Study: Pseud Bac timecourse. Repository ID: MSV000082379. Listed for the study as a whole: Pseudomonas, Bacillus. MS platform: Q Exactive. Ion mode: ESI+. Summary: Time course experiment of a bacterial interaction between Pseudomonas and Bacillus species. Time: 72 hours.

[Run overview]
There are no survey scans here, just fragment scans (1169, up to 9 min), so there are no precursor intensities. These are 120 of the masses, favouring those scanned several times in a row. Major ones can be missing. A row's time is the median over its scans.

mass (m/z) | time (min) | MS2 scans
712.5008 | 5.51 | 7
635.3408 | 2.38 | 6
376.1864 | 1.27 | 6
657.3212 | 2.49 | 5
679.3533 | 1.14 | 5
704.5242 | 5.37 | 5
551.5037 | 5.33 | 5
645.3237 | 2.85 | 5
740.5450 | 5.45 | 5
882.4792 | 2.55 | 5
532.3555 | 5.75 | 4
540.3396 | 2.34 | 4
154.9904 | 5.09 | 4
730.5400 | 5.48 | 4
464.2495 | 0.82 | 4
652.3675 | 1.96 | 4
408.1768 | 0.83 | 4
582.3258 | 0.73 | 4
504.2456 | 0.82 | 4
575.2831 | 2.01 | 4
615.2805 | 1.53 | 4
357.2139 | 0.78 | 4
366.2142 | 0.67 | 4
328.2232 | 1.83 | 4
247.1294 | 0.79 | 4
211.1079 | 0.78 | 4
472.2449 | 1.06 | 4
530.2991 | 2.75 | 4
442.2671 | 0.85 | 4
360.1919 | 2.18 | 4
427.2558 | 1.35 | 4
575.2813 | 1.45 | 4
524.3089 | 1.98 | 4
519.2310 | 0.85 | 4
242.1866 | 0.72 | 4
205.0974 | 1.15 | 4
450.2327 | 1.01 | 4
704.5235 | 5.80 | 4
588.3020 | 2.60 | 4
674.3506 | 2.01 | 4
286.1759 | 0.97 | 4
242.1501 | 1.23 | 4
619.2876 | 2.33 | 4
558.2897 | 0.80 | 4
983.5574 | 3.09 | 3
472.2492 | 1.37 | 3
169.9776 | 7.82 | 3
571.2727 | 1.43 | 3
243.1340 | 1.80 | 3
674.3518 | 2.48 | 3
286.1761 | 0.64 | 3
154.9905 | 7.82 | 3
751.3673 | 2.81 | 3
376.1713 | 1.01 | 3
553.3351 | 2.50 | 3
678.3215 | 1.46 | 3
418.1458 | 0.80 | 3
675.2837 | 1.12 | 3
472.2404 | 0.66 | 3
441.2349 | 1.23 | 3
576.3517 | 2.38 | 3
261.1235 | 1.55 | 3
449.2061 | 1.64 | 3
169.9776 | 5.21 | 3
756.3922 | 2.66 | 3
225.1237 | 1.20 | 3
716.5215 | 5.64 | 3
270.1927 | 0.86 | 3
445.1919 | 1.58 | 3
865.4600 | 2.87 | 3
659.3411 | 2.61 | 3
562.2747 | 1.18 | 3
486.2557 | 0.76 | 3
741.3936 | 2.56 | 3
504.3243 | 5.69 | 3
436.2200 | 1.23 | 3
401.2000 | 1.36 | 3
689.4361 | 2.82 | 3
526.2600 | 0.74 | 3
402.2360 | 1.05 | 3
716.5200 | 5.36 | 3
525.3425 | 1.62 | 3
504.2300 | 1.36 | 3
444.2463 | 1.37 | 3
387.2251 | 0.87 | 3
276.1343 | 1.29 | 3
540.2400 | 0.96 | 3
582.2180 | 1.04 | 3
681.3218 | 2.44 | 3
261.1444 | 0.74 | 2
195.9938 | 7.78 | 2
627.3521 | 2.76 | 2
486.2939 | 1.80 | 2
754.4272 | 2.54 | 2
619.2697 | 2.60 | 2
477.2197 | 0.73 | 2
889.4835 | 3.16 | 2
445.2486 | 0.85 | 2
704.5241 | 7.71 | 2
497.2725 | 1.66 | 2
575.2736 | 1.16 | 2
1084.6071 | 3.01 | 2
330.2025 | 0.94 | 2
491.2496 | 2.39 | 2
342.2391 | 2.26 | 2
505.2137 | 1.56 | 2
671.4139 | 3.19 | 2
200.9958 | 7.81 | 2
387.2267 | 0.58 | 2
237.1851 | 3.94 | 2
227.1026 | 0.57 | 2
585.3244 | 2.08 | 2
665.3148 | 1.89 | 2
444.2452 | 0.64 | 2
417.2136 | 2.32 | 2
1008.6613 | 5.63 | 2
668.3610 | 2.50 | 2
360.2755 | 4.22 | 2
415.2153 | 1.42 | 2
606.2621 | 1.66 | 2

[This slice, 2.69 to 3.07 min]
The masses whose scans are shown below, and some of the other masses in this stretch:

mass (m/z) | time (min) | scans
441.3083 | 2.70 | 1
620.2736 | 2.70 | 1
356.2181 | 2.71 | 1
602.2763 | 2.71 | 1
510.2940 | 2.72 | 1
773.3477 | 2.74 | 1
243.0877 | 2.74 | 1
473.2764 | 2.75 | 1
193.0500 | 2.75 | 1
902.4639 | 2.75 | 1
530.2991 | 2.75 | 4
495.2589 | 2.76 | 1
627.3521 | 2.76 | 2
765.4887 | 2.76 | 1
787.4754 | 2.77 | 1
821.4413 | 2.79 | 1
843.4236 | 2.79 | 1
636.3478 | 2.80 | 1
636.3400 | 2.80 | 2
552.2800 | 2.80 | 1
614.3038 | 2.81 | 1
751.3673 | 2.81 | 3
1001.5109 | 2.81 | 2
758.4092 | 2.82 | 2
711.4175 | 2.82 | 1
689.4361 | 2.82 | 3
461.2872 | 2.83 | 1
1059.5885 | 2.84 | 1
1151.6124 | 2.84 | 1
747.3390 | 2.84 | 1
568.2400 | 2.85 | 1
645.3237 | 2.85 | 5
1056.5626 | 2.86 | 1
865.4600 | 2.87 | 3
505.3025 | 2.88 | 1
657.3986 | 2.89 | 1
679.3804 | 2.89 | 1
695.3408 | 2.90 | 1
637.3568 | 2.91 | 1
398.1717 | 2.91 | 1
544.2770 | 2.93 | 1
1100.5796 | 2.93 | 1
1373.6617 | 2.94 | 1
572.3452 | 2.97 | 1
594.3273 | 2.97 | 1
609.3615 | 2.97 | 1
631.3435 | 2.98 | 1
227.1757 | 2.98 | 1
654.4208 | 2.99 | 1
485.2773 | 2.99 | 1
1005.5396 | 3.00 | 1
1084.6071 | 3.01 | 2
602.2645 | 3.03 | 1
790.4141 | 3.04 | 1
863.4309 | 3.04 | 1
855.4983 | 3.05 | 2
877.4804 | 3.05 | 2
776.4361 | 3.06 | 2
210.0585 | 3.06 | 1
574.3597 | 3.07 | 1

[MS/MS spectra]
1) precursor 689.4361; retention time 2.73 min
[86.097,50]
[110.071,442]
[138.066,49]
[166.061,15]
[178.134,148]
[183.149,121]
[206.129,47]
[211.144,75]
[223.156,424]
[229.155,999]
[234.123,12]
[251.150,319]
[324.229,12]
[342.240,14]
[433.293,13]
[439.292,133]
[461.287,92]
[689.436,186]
Tentatively CC(C)CC(NC(=O)C1CCCN1C(=O)C(CC(C)C)NC(=O)C1CCCN1C(=O)C(CC(C)C)NC(=O)C(N)Cc1cnc[nH]1)C(=O)O or a related isomer (C34H56N8O7, [M+H]+).
Structure candidates for C34H56N8O7 [M+H]+, most likely first: CC(C)CC(NC(=O)C1CCCN1C(=O)C(CC(C)C)NC(=O)C1CCCN1C(=O)C(CC(C)C)NC(=O)C(N)Cc1cnc[nH]1)C(=O)O: 0.31; CC(C)CC(N)C(=O)NC(Cc1cnc[nH]1)C(=O)NC(CC(C)C)C(=O)N1CCCC1C(=O)NC(CC(C)C)C(=O)N1CCCC1C(=O)O: 0.04; something else: 0.65
Assigned peaks: 86.097 = C5H12N+; 110.071 = C5H8N3+; 138.066 = C6H8N3O+; 178.134 = C10H16N3+; 183.149 = C10H19N2O+; 206.129 = C11H16N3O+; 211.144 = C11H19N2O2+; 223.156 = C11H19N4O+; 229.155 = C11H21N2O3+; 461.287 = C23H37N6O4+; 689.436 = precursor

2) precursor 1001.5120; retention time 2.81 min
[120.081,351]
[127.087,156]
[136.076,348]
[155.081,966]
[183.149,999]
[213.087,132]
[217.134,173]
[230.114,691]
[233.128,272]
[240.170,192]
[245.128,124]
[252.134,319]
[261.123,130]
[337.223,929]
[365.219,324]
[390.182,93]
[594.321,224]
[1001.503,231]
Tentatively CCC(C)C(NC(=O)C1CCCN1C(=O)CNC(=O)C1CCCN1C(=O)C(Cc1ccccc1)NC(=O)C1CCCN1C(=O)C(N)Cc1ccc(O)cc1)C(=O)N1CCCC1C(=O)NC(CC(N)=O)C(=O)O or a related isomer (C50H68N10O12, [M+H]+).
Structure candidates for C50H68N10O12 [M+H]+, most likely first: CCC(C)C(NC(=O)C1CCCN1C(=O)CNC(=O)C1CCCN1C(=O)C(Cc1ccccc1)NC(=O)C1CCCN1C(=O)C(N)Cc1ccc(O)cc1)C(=O)N1CCCC1C(=O)NC(CC(N)=O)C(=O)O: 0.39; something else: 0.61
Assigned peaks: 120.081 = C8H10N+; 127.087 = C6H11N2O+; 136.076 = C8H10NO+; 155.081 = C7H11N2O2+; 183.149 = C10H19N2O+; 213.087 = C9H13N2O4+; 217.134 = C13H17N2O+; 230.114 = C9H16N3O4+; 233.128 = C13H17N2O2+; 240.170 = C12H22N3O2+; 245.128 = C14H17N2O2+; 252.134 = C12H18N3O3+; 261.123 = C14H17N2O3+; 1001.503 = precursor

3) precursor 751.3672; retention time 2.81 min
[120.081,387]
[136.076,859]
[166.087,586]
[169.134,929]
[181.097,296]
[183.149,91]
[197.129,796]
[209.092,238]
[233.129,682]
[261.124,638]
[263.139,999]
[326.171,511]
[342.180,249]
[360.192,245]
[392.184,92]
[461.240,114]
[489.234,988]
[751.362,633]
Likely CC(C)C(NC(=O)C1CCCN1C(=O)C(N)Cc1ccc(O)cc1)C(=O)NC(CCC(=O)O)C(=O)N1CCCC1C(=O)NC(Cc1ccccc1)C(=O)O or a close isomer (C38H50N6O10, [M+H]+). Class: Carboxylic acids and derivatives.
Assigned peaks: 120.081 = C8H10N+; 136.076 = C8H10NO+; 166.087 = C9H12NO2+; 169.134 = C9H17N2O+; 181.097 = C9H13N2O2+; 183.149 = C10H19N2O+; 197.129 = C10H17N2O2+; 209.092 = C10H13N2O3+; 233.129 = C13H17N2O2+; 261.124 = C14H17N2O3+; 263.139 = C14H19N2O3+; 326.171 = C15H24N3O5+; 342.180 = C19H24N3O3+; 360.192 = C19H26N3O4+; 489.234 = C24H33N4O7+; 751.362 = precursor

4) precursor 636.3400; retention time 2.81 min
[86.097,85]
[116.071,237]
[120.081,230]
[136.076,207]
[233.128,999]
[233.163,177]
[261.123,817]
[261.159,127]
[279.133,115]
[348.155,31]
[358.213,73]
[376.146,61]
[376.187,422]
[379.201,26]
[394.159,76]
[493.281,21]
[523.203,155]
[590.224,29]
Likely formula C34H45N5O7 ([M+H]+, ion C34H46N5O7+). This scan alone may not settle the call.
Structure candidates for C34H45N5O7 [M+H]+, most likely first: CC(C)CC(NC(=O)C(N)Cc1ccccc1)C(=O)N1CCCC1C(=O)NC(Cc1ccc(O)cc1)C(=O)N1CCCC1C(=O)O (in silico): 0.05; CCC(C)C(NC(=O)C(N)Cc1ccccc1)C(=O)N1CCCC1C(=O)NC(Cc1ccc(O)cc1)C(=O)N1CCCC1C(=O)O (in silico): 0.05; something else: 0.90
Assigned peaks: 86.097 = C5H12N+; 116.071 = C5H10NO2+; 120.081 = C8H10N+; 136.076 = C8H10NO+; 233.128 = C13H17N2O2+; 261.123 = C14H17N2O3+; 261.159 = C15H21N2O2+; 279.133 = C14H19N2O4+; 358.213 = C20H28N3O3+; 376.187 = C19H26N3O5+; 394.159 = C18H24N3O7+

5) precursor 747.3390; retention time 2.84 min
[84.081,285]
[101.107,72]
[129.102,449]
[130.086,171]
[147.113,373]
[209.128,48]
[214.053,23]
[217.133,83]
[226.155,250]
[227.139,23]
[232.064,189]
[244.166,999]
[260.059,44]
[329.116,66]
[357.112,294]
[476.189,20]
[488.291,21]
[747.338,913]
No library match. Formula: undetermined. Small ions: 147.113 C6H15N2O2+, 101.107 C5H13N2+, 84.081 C5H10N+. Possible markers: 84.081 (lysine or pipecolate immonium).

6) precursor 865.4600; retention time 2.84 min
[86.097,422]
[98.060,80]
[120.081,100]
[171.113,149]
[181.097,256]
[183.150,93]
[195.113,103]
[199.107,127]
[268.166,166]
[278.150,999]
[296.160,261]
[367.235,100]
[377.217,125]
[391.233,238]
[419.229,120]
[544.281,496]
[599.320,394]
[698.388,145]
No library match. Formula: undetermined. Small ions: 120.081 C8H10N+, 98.060 C5H8NO+, 86.097 C5H12N+. Possible markers: 86.097 (leucine or isoleucine immonium).

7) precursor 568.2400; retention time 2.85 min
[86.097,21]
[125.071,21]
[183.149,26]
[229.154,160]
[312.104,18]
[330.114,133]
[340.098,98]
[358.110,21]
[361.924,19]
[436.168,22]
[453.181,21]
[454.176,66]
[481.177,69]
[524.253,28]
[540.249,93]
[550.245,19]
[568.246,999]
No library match. Formula: undetermined. Small ions: 125.071 C6H9N2O+, 86.097 C5H12N+.

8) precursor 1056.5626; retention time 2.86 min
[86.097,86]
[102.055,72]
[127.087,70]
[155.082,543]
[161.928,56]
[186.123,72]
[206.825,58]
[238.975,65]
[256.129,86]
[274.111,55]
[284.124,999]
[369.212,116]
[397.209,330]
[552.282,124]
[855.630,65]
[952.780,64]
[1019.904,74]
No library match. Formula: undetermined. Small ions: 127.087 C6H11N2O+, 102.055 C4H8NO2+, 86.097 C5H12N+.

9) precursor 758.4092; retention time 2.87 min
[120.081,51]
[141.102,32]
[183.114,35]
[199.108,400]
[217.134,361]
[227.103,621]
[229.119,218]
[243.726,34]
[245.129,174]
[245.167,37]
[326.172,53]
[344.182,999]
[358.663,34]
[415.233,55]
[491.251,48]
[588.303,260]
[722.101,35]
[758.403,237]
Likely formula C37H55N7O10 ([M+H]+, ion C37H56N7O10+).
Structure candidates for C37H55N7O10 [M+H]+, most likely first: CC(NC(=O)C(N)C(C)C)C(=O)N1CCCC1C(=O)NC(Cc1ccccc1)C(=O)N1CCCC1C(=O)NC(CCC(=O)O)C(=O)NC(C(=O)O)C(C)C (in silico): 0.15; something else: 0.85
Assigned peaks: 120.081 = C8H10N+; 199.108 = C9H15N2O3+; 217.134 = C13H17N2O+; 227.103 = C10H15N2O4+; 245.129 = C14H17N2O2+; 491.251 = C24H35N4O7+; 588.303 = C29H42N5O8+ (loss of C8H14N2O2); 758.403 = precursor

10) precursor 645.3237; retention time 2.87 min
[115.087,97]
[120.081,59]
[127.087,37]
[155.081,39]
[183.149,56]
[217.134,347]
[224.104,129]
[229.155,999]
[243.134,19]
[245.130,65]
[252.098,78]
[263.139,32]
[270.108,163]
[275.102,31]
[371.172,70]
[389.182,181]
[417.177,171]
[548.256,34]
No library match. Formula: undetermined. Small ions: 120.081 C8H10N+, 115.087 C5H11N2O+.

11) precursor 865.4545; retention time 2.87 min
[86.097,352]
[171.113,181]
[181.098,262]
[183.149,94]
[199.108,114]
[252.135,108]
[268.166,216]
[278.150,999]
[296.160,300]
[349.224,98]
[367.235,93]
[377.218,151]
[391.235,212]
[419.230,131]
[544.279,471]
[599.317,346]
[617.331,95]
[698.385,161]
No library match. Formula: undetermined. Small ions: 171.113 C8H15N2O2+, 86.097 C5H12N+. Possible markers: 86.097 (leucine or isoleucine immonium).

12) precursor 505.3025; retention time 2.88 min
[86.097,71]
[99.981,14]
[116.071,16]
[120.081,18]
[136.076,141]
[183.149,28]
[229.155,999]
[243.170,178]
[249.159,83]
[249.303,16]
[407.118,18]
Tentatively CCC(C)C(NC(=O)C1CCCN1C(=O)C(NC(=O)C(N)Cc1ccc(O)cc1)C(C)CC)C(=O)O or a related isomer (C26H40N4O6, [M+H]+).
Structure candidates for C26H40N4O6 [M+H]+, most likely first: CCC(C)C(NC(=O)C1CCCN1C(=O)C(NC(=O)C(N)Cc1ccc(O)cc1)C(C)CC)C(=O)O: 0.13; something else: 0.87
Assigned peaks: 86.097 = C5H12N+; 136.076 = C8H10NO+; 229.155 = C11H21N2O3+; 243.170 = C12H23N2O3+; 249.159 = C14H21N2O2+

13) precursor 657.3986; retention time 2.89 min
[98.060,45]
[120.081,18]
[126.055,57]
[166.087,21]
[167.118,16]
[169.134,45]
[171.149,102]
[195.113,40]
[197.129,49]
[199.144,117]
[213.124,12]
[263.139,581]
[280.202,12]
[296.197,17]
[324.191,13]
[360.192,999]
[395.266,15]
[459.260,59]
Likely CC(C)C(N)C(=O)NC(C(=O)NC(C(=O)N1CCCC1C(=O)N1CCCC1C(=O)NC(Cc1ccccc1)C(=O)O)C(C)C)C(C)C or a close isomer (C34H52N6O7, [M+H]+). Class: Polypeptides.
Assigned peaks: 98.060 = C5H8NO+; 126.055 = C6H8NO2+; 169.134 = C9H17N2O+; 171.149 = C9H19N2O+; 197.129 = C10H17N2O2+; 199.144 = C10H19N2O2+; 263.139 = C14H19N2O3+; 360.192 = C19H26N3O4+; 459.260 = C24H35N4O5+ (loss of C10H18N2O2)

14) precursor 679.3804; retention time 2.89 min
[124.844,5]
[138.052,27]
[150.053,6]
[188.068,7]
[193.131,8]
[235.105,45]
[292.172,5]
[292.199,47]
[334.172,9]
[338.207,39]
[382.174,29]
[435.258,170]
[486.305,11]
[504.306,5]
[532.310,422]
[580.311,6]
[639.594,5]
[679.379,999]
Comes out with scan 13, and the two masses fit one molecule, C34H52N6O7, as [M+H]+ there and [M+Na]+ here. Likely CC(C)C(N)C(=O)NC(C(=O)NC(C(=O)N1CCCC1C(=O)N1CCCC1C(=O)NC(Cc1ccccc1)C(=O)O)C(C)C)C(C)C or a close isomer (C34H52N6O7, [M+Na]+). Class: Polypeptides.
Assigned peaks: 138.052 = C5H9NNaO2+; 532.310 = C25H43N5NaO6+ (loss of C9H9NO); 679.379 = precursor

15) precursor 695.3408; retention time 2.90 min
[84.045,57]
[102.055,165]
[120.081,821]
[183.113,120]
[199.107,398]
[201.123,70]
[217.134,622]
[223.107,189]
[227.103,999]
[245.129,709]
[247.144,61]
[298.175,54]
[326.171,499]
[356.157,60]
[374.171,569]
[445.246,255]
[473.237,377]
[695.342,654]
Likely formula C35H46N6O9 ([M+H]+, ion C35H47N6O9+). Class: Polypeptides.
Structure candidates for C35H46N6O9 [M+H]+, most likely first: CC(C)C(NC(=O)C(CCC(=O)O)NC(=O)C1CCCN1C(=O)C(N)Cc1ccccc1)C(=O)NC(Cc1ccccc1)C(=O)NCC(=O)O (in silico): 0.20; something else: 0.80
Assigned peaks: 84.045 = C4H6NO+; 102.055 = C4H8NO2+; 120.081 = C8H10N+; 183.113 = C9H15N2O2+; 199.107 = C9H15N2O3+; 201.123 = C9H17N2O3+; 217.134 = C13H17N2O+; 223.107 = C11H15N2O3+; 227.103 = C10H15N2O4+; 245.129 = C14H17N2O2+; 247.144 = C14H19N2O2+; 326.171 = C15H24N3O5+; 356.157 = C14H22N5O6+; 374.171 = C19H24N3O5+; 445.246 = C23H33N4O5+; 473.237 = C19H33N6O8+; 695.342 = precursor

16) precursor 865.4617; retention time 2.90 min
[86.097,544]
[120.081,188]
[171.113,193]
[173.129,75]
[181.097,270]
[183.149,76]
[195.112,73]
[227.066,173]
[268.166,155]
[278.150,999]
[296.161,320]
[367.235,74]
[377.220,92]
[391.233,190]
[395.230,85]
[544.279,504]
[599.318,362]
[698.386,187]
Tentative composition C38H66N8NaO13+. This ion alone may not settle the call.
Assigned peaks: 86.097 = C5H12N+; 120.081 = C8H10N+; 171.113 = C8H15N2O2+; 181.097 = C9H13N2O2+; 183.149 = C10H19N2O+; 195.112 = C10H15N2O2+; 278.150 = C14H20N3O3+

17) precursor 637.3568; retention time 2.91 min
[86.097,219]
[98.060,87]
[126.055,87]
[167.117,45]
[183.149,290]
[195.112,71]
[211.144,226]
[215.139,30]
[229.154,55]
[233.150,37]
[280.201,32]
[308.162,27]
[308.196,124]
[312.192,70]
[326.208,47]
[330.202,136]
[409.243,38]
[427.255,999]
Likely formula C30H48N6O9 ([M+H]+, ion C30H49N6O9+). Class: Polypeptides.
Structure candidates for C30H48N6O9 [M+H]+, most likely first: CCC(C)C(NC(=O)C1CCCN1C(=O)C1CCCN1C(=O)C(NC(=O)C1CCC(=O)N1)C(C)C)C(=O)NC(C(=O)O)C(C)O (in silico): 0.07; CC(C)CC(NC(=O)C1CCCN1C(=O)C1CCCN1C(=O)C(NC(=O)C1CCC(=O)N1)C(C)C)C(=O)NC(C(=O)O)C(C)O (in silico): 0.07; something else: 0.86
Assigned peaks: 86.097 = C5H12N+; 98.060 = C5H8NO+; 126.055 = C6H8NO2+; 167.117 = C9H15N2O+; 183.149 = C10H19N2O+; 195.112 = C10H15N2O2+; 211.144 = C11H19N2O2+; 229.154 = C11H21N2O3+; 308.196 = C16H26N3O3+; 312.192 = C15H26N3O4+; 326.208 = C16H28N3O4+; 330.202 = C15H28N3O5+; 427.255 = C20H35N4O6+

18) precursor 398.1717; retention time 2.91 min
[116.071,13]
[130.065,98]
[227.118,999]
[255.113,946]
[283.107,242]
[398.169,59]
Likely formula C21H23N3O5 ([M+H]+, ion C21H24N3O5+). Class: Carboxylic acids and derivatives.
Assigned peaks: 130.065 = C9H8N+; 227.118 = C14H15N2O+ (loss of C7H9NO4); 255.113 = C15H15N2O2+ (loss of C6H9NO3); 283.107 = C16H15N2O3+ (loss of C5H9NO2); 398.169 = precursor

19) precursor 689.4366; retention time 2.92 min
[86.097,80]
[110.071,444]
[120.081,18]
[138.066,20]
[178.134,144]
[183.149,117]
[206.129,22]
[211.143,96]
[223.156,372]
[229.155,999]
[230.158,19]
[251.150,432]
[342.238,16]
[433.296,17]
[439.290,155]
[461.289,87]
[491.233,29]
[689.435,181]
Tentatively CC(C)CC(NC(=O)C1CCCN1C(=O)C(CC(C)C)NC(=O)C1CCCN1C(=O)C(CC(C)C)NC(=O)C(N)Cc1cnc[nH]1)C(=O)O or a related isomer (C34H56N8O7, [M+H]+).
Structure candidates for C34H56N8O7 [M+H]+, most likely first: CC(C)CC(NC(=O)C1CCCN1C(=O)C(CC(C)C)NC(=O)C1CCCN1C(=O)C(CC(C)C)NC(=O)C(N)Cc1cnc[nH]1)C(=O)O: 0.31; CC(C)CC(N)C(=O)NC(Cc1cnc[nH]1)C(=O)NC(CC(C)C)C(=O)N1CCCC1C(=O)NC(CC(C)C)C(=O)N1CCCC1C(=O)O: 0.04; something else: 0.65
Assigned peaks: 86.097 = C5H12N+; 110.071 = C5H8N3+; 178.134 = C10H16N3+; 183.149 = C10H19N2O+; 211.143 = C11H19N2O2+; 223.156 = C11H19N4O+; 229.155 = C11H21N2O3+; 689.435 = precursor

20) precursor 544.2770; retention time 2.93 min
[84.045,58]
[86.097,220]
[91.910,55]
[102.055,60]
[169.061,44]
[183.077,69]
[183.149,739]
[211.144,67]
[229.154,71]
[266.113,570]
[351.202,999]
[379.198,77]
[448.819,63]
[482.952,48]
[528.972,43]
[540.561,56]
Likely formula C27H37N5O7 ([M+H]+, ion C27H38N5O7+).
Structure candidates for C27H37N5O7 [M+H]+, most likely first: CCC(C)C(NC(=O)C1CCCN1C(=O)CNC(=O)C1CCC(=O)N1)C(=O)NC(Cc1ccccc1)C(=O)O (in silico): 0.21; something else: 0.79
Assigned peaks: 84.045 = C4H6NO+; 86.097 = C5H12N+; 102.055 = C4H8NO2+; 169.061 = C7H9N2O3+; 183.077 = C8H11N2O3+; 183.149 = C10H19N2O+; 211.144 = C11H19N2O2+; 229.154 = C11H21N2O3+; 266.113 = C12H16N3O4+; 351.202 = C17H27N4O4+ (loss of C10H11NO3); 379.198 = C18H27N4O5+ (loss of C9H11NO2)

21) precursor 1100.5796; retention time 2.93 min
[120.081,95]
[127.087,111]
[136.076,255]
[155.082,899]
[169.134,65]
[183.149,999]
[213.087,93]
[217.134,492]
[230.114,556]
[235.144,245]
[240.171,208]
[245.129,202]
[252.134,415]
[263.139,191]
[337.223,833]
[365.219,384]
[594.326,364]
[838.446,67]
Tentatively CCC(C)C(NC(=O)C1CCCN1C(=O)CNC(=O)C1CCCN1C(=O)C(Cc1ccccc1)NC(=O)C1CCCN1C(=O)C(Cc1ccc(O)cc1)NC(=O)C(N)C(C)C)C(=O)N1CCCC1C(=O)NC(CC(N)=O)C(=O)O or a related isomer (C55H77N11O13, [M+H]+). Class: Carboxylic acids and derivatives.
Assigned peaks: 120.081 = C8H10N+; 127.087 = C6H11N2O+; 136.076 = C8H10NO+; 155.082 = C7H11N2O2+; 169.134 = C9H17N2O+; 183.149 = C10H19N2O+; 213.087 = C9H13N2O4+; 217.134 = C13H17N2O+; 230.114 = C9H16N3O4+; 235.144 = C13H19N2O2+; 240.171 = C12H22N3O2+; 245.129 = C14H17N2O2+; 252.134 = C12H18N3O3+; 263.139 = C14H19N2O3+

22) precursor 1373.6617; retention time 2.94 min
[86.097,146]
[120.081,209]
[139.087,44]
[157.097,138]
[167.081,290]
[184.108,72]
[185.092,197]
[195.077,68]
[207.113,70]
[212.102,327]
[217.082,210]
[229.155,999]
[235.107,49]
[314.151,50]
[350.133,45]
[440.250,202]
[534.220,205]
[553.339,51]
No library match. Formula: undetermined. Small ions: 157.097 C7H13N2O2+, 120.081 C8H10N+, 86.097 C5H12N+. Possible markers: 120.081 (phenylalanine immonium).

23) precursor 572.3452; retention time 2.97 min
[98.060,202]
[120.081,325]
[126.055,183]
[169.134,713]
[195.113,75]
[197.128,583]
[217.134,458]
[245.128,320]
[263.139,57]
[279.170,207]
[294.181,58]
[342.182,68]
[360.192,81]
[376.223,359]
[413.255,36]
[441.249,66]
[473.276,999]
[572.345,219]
Tentatively CC(C)CC(NC(=O)C(Cc1ccccc1)NC(=O)C1CCCN1C(=O)C1CCCN1C(=O)C(N)C(C)C)C(=O)O or a related isomer (C30H45N5O6, [M+H]+). Class: Polypeptides.
Assigned peaks: 98.060 = C5H8NO+; 120.081 = C8H10N+; 126.055 = C6H8NO2+; 169.134 = C9H17N2O+; 195.113 = C10H15N2O2+; 197.128 = C10H17N2O2+; 217.134 = C13H17N2O+; 245.128 = C14H17N2O2+; 263.139 = C14H19N2O3+; 279.170 = C15H23N2O3+; 294.181 = C15H24N3O3+; 342.182 = C19H24N3O3+; 360.192 = C19H26N3O4+; 376.223 = C20H30N3O4+ (loss of C10H16N2O2); 441.249 = C24H33N4O4+ (loss of C6H13NO2); 473.276 = C25H37N4O5+ (loss of C5H9NO); 572.345 = precursor

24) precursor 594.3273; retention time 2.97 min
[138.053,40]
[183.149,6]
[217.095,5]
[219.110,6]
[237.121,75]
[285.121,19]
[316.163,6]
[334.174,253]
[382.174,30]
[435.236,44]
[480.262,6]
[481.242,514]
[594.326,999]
Comes out with scan 23, and the two masses fit one molecule, C30H45N5O6, as [M+H]+ there and [M+Na]+ here. Tentatively CC(C)CC(NC(=O)C(Cc1ccccc1)NC(=O)C1CCCN1C(=O)C1CCCN1C(=O)C(N)C(C)C)C(=O)O or a related isomer (C30H45N5O6, [M+Na]+). Class: Polypeptides.
Structure candidates for C30H45N5O6 [M+Na]+, most likely first: CC(C)CC(NC(=O)C(Cc1ccccc1)NC(=O)C1CCCN1C(=O)C1CCCN1C(=O)C(N)C(C)C)C(=O)O: 0.37; CCC(C)C(NC(=O)C(Cc1ccccc1)NC(=O)C1CCCN1C(=O)C1CCCN1C(=O)C(N)C(C)C)C(=O)O (in silico): 0.07; something else: 0.56
Assigned peaks: 138.053 = C5H9NNaO2+; 237.121 = C10H18N2NaO3+; 435.236 = C23H32N4NaO3+ (loss of C7H13NO3); 594.326 = precursor

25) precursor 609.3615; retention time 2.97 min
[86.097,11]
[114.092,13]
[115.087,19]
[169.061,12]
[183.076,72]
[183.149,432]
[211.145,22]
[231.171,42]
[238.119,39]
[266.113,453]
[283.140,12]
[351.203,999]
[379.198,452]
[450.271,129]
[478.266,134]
Likely formula C29H48N6O8 ([M+H]+, ion C29H49N6O8+).
Assigned peaks: 183.076 = C8H11N2O3+; 183.149 = C10H19N2O+; 231.171 = C11H23N2O3+; 266.113 = C12H16N3O4+; 379.198 = C18H27N4O5+; 450.271 = C22H36N5O5+ (loss of C7H13NO3); 478.266 = C23H36N5O6+ (loss of C6H13NO2)

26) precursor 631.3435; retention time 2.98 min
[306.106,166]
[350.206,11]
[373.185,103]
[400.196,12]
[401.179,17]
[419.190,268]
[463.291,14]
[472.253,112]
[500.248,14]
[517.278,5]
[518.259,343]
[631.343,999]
Appears at about the same time as scan 25, and the two masses fit one molecule, C29H48N6O8, as [M+H]+ there and [M+Na]+ here. The ion is then C29H48N6NaO8+.
Assigned peaks: 500.248 = C23H35N5NaO6+ (loss of C6H13NO2); 631.343 = precursor

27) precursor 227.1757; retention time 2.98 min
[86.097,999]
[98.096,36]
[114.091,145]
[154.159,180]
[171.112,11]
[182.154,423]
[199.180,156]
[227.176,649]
Tentatively Cyclo(L-leucyl-leucyl), CC(C)CC1NC(=O)C(CC(C)C)NC1=O or a related isomer (C12H22N2O2, [M+H]+). Class: Carboxylic acids and derivatives.
Assigned peaks: 86.097 = C5H12N+ (loss of C7H11NO2); 114.091 = C6H12NO+ (loss of C6H11NO); 154.159 = C10H20N+ (loss of C2H3NO2); 182.154 = C11H20NO+ (loss of CH3NO); 199.180 = C11H23N2O+ (loss of CO); 227.176 = precursor

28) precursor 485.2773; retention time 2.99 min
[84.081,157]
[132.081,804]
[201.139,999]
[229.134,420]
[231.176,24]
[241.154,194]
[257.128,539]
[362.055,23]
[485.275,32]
Composition C26H37N4O5+; not identified further. Class: Carboxylic acids and derivatives.
Assigned peaks: 84.081 = C5H10N+; 132.081 = C9H10N+; 201.139 = C13H17N2+; 229.134 = C14H17N2O+; 241.154 = C12H21N2O3+; 257.128 = C15H17N2O2+; 485.275 = precursor

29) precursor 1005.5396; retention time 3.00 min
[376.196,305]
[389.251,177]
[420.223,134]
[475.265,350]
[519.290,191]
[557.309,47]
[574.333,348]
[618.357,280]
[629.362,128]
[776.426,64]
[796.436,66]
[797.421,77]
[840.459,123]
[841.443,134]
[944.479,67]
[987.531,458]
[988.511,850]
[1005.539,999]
Tentative composition C48H74N10NaO12+.
Assigned peaks: 944.479 = C47H67N7NaO12+ (loss of CH7N3); 987.531 = C48H72N10NaO11+ (loss of H2O); 988.511 = C48H71N9NaO12+ (loss of NH3); 1005.539 = precursor

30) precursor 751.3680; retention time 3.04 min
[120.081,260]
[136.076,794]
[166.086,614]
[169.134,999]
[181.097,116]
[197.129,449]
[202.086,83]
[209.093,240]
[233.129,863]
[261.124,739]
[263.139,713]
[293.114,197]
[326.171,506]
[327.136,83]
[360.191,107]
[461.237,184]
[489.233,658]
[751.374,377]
Likely CC(C)C(NC(=O)C1CCCN1C(=O)C(N)Cc1ccc(O)cc1)C(=O)NC(CCC(=O)O)C(=O)N1CCCC1C(=O)NC(Cc1ccccc1)C(=O)O or a close isomer (C38H50N6O10, [M+H]+). Class: Carboxylic acids and derivatives.
Assigned peaks: 120.081 = C8H10N+; 136.076 = C8H10NO+; 166.086 = C9H12NO2+; 169.134 = C9H17N2O+; 181.097 = C9H13N2O2+; 197.129 = C10H17N2O2+; 202.086 = C12H12NO2+; 209.093 = C10H13N2O3+; 233.129 = C13H17N2O2+; 261.124 = C14H17N2O3+; 263.139 = C14H19N2O3+; 326.171 = C15H24N3O5+; 327.136 = C19H15N6+; 360.191 = C19H26N3O4+; 489.233 = C24H33N4O7+; 751.374 = precursor

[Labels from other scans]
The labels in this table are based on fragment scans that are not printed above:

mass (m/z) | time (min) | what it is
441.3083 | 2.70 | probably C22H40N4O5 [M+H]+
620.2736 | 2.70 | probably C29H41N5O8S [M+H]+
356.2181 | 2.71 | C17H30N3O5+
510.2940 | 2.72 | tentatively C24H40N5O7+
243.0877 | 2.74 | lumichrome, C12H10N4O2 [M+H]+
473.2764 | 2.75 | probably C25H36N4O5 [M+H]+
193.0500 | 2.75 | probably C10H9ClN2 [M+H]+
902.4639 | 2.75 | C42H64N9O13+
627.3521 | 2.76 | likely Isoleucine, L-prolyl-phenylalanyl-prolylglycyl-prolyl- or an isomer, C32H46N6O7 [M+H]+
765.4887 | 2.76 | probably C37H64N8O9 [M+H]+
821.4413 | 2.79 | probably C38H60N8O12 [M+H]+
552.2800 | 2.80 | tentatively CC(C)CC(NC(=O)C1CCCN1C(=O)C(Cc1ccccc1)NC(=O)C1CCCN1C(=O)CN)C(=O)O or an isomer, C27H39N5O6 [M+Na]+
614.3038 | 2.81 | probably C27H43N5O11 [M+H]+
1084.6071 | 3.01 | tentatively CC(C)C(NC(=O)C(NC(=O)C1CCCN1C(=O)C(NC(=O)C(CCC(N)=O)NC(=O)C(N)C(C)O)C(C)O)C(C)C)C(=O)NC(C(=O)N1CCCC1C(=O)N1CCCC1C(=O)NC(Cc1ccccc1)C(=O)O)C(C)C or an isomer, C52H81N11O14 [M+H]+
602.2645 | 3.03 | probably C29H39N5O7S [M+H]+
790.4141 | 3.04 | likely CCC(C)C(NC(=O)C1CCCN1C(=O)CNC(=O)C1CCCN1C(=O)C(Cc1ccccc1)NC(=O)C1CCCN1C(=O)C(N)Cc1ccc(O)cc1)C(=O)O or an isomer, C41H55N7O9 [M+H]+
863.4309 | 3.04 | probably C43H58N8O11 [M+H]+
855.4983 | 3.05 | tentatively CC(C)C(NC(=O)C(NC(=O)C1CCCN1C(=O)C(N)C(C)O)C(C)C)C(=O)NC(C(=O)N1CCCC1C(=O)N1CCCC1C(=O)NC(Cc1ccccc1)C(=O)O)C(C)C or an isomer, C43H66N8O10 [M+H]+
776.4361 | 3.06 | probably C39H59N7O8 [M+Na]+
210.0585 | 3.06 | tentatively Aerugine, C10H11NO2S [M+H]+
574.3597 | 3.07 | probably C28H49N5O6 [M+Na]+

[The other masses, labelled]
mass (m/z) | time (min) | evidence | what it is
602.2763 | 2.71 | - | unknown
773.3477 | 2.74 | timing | probably [M+Na]+ of the molecule that gives 751.3673 (C38H50N6O10)
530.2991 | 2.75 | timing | probably [M+H]+ of the molecule that gives 552.2800 (C27H39N5O6)
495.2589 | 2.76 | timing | probably [M+Na]+ of the molecule that gives 473.2764 (C25H36N4O5)
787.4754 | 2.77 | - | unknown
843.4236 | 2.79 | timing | probably [M+Na]+ of the molecule that gives 821.4413 (C38H60N8O12)
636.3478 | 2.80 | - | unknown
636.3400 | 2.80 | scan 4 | probably C34H45N5O7 [M+H]+
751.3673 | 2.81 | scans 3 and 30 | likely CC(C)C(NC(=O)C1CCCN1C(=O)C(N)Cc1ccc(O)cc1)C(=O)NC(CCC(=O)O)C(=O)N1CCCC1C(=O)NC(Cc1ccccc1)C(=O)O or an isomer, C38H50N6O10 [M+H]+
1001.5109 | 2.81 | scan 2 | tentatively CCC(C)C(NC(=O)C1CCCN1C(=O)CNC(=O)C1CCCN1C(=O)C(Cc1ccccc1)NC(=O)C1CCCN1C(=O)C(N)Cc1ccc(O)cc1)C(=O)N1CCCC1C(=O)NC(CC(N)=O)C(=O)O or an isomer, C50H68N10O12 [M+H]+
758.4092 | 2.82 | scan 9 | probably C37H55N7O10 [M+H]+
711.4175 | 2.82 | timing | probably [M+Na]+ of the molecule that gives 689.4361 (C34H56N8O7)
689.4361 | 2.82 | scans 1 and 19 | tentatively CC(C)CC(NC(=O)C1CCCN1C(=O)C(CC(C)C)NC(=O)C1CCCN1C(=O)C(CC(C)C)NC(=O)C(N)Cc1cnc[nH]1)C(=O)O or an isomer, C34H56N8O7 [M+H]+
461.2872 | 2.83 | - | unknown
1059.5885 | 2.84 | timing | probably [2M+H]+ of the molecule that gives 552.2800 (C27H39N5O6)
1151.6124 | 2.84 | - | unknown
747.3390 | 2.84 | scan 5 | unknown
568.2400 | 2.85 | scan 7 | unknown
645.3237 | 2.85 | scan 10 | unknown
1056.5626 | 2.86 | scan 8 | unknown
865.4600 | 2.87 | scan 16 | tentatively C38H66N8NaO13+
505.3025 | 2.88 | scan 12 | tentatively CCC(C)C(NC(=O)C1CCCN1C(=O)C(NC(=O)C(N)Cc1ccc(O)cc1)C(C)CC)C(=O)O or an isomer, C26H40N4O6 [M+H]+
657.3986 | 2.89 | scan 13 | likely CC(C)C(N)C(=O)NC(C(=O)NC(C(=O)N1CCCC1C(=O)N1CCCC1C(=O)NC(Cc1ccccc1)C(=O)O)C(C)C)C(C)C or an isomer, C34H52N6O7 [M+H]+
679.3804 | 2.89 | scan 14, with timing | probably [M+Na]+ of the molecule that gives 657.3986 (C34H52N6O7)
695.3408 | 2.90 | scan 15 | probably C35H46N6O9 [M+H]+
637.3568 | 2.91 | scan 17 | probably C30H48N6O9 [M+H]+
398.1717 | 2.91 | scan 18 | probably C21H23N3O5 [M+H]+
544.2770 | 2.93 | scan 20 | probably C27H37N5O7 [M+H]+
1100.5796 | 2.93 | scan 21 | tentatively CCC(C)C(NC(=O)C1CCCN1C(=O)CNC(=O)C1CCCN1C(=O)C(Cc1ccccc1)NC(=O)C1CCCN1C(=O)C(Cc1ccc(O)cc1)NC(=O)C(N)C(C)C)C(=O)N1CCCC1C(=O)NC(CC(N)=O)C(=O)O or an isomer, C55H77N11O13 [M+H]+
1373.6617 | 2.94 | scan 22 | unknown
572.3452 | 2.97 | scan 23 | tentatively CC(C)CC(NC(=O)C(Cc1ccccc1)NC(=O)C1CCCN1C(=O)C1CCCN1C(=O)C(N)C(C)C)C(=O)O or an isomer, C30H45N5O6 [M+H]+
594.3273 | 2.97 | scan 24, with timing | probably [M+Na]+ of the molecule that gives 572.3452 (C30H45N5O6)
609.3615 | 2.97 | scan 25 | probably C29H48N6O8 [M+H]+
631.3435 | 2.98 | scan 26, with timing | probably [M+Na]+ of the molecule that gives 609.3615 (C29H48N6O8)
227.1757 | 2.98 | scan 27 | tentatively Cyclo(L-leucyl-leucyl) or an isomer, C12H22N2O2 [M+H]+
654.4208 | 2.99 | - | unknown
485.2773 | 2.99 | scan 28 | C26H37N4O5+
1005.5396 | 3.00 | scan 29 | tentatively C48H74N10NaO12+
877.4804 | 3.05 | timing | probably [M+Na]+ of the molecule that gives 855.4983 (C43H66N8O10)

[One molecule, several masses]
- At 2.75 min, 2 masses probably come from one molecule, C25H36N4O5: 473.2764 [M+H]+ and 495.2589 [M+Na]+.
- At 2.79 min, 2 masses probably come from one molecule, C38H60N8O12: 821.4413 [M+H]+ and 843.4236 [M+Na]+.
- At 2.80 min, 3 masses probably come from one molecule, tentatively CC(C)CC(NC(=O)C1CCCN1C(=O)C(Cc1ccccc1)NC(=O)C1CCCN1C(=O)CN)C(=O)O or an isomer (C27H39N5O6): 552.2800 [M+Na]+, 530.2991 [M+H]+ and 1059.5885 [2M+H]+.
- At 2.81 min, 2 masses probably come from one molecule, likely CC(C)C(NC(=O)C1CCCN1C(=O)C(N)Cc1ccc(O)cc1)C(=O)NC(CCC(=O)O)C(=O)N1CCCC1C(=O)NC(Cc1ccccc1)C(=O)O or an isomer (C38H50N6O10): 751.3673 [M+H]+ and 773.3477 [M+Na]+.
- At 2.82 min, 2 masses probably come from one molecule, tentatively CC(C)CC(NC(=O)C1CCCN1C(=O)C(CC(C)C)NC(=O)C1CCCN1C(=O)C(CC(C)C)NC(=O)C(N)Cc1cnc[nH]1)C(=O)O or an isomer (C34H56N8O7): 689.4361 [M+H]+ and 711.4175 [M+Na]+.
- At 2.89 min, 2 masses probably come from one molecule, likely CC(C)C(N)C(=O)NC(C(=O)NC(C(=O)N1CCCC1C(=O)N1CCCC1C(=O)NC(Cc1ccccc1)C(=O)O)C(C)C)C(C)C or an isomer (C34H52N6O7): 657.3986 [M+H]+ and 679.3804 [M+Na]+.
- At 2.97 min, 2 masses probably come from one molecule, tentatively CC(C)CC(NC(=O)C(Cc1ccccc1)NC(=O)C1CCCN1C(=O)C1CCCN1C(=O)C(N)C(C)C)C(=O)O or an isomer (C30H45N5O6): 572.3452 [M+H]+ and 594.3273 [M+Na]+.
- At 2.97 min, 2 masses probably come from one molecule, C29H48N6O8: 609.3615 [M+H]+ and 631.3435 [M+Na]+.
- At 3.05 min, 2 masses probably come from one molecule, tentatively CC(C)C(NC(=O)C(NC(=O)C1CCCN1C(=O)C(N)C(C)O)C(C)C)C(=O)NC(C(=O)N1CCCC1C(=O)N1CCCC1C(=O)NC(Cc1ccccc1)C(=O)O)C(C)C or an isomer (C43H66N8O10): 855.4983 [M+H]+ and 877.4804 [M+Na]+.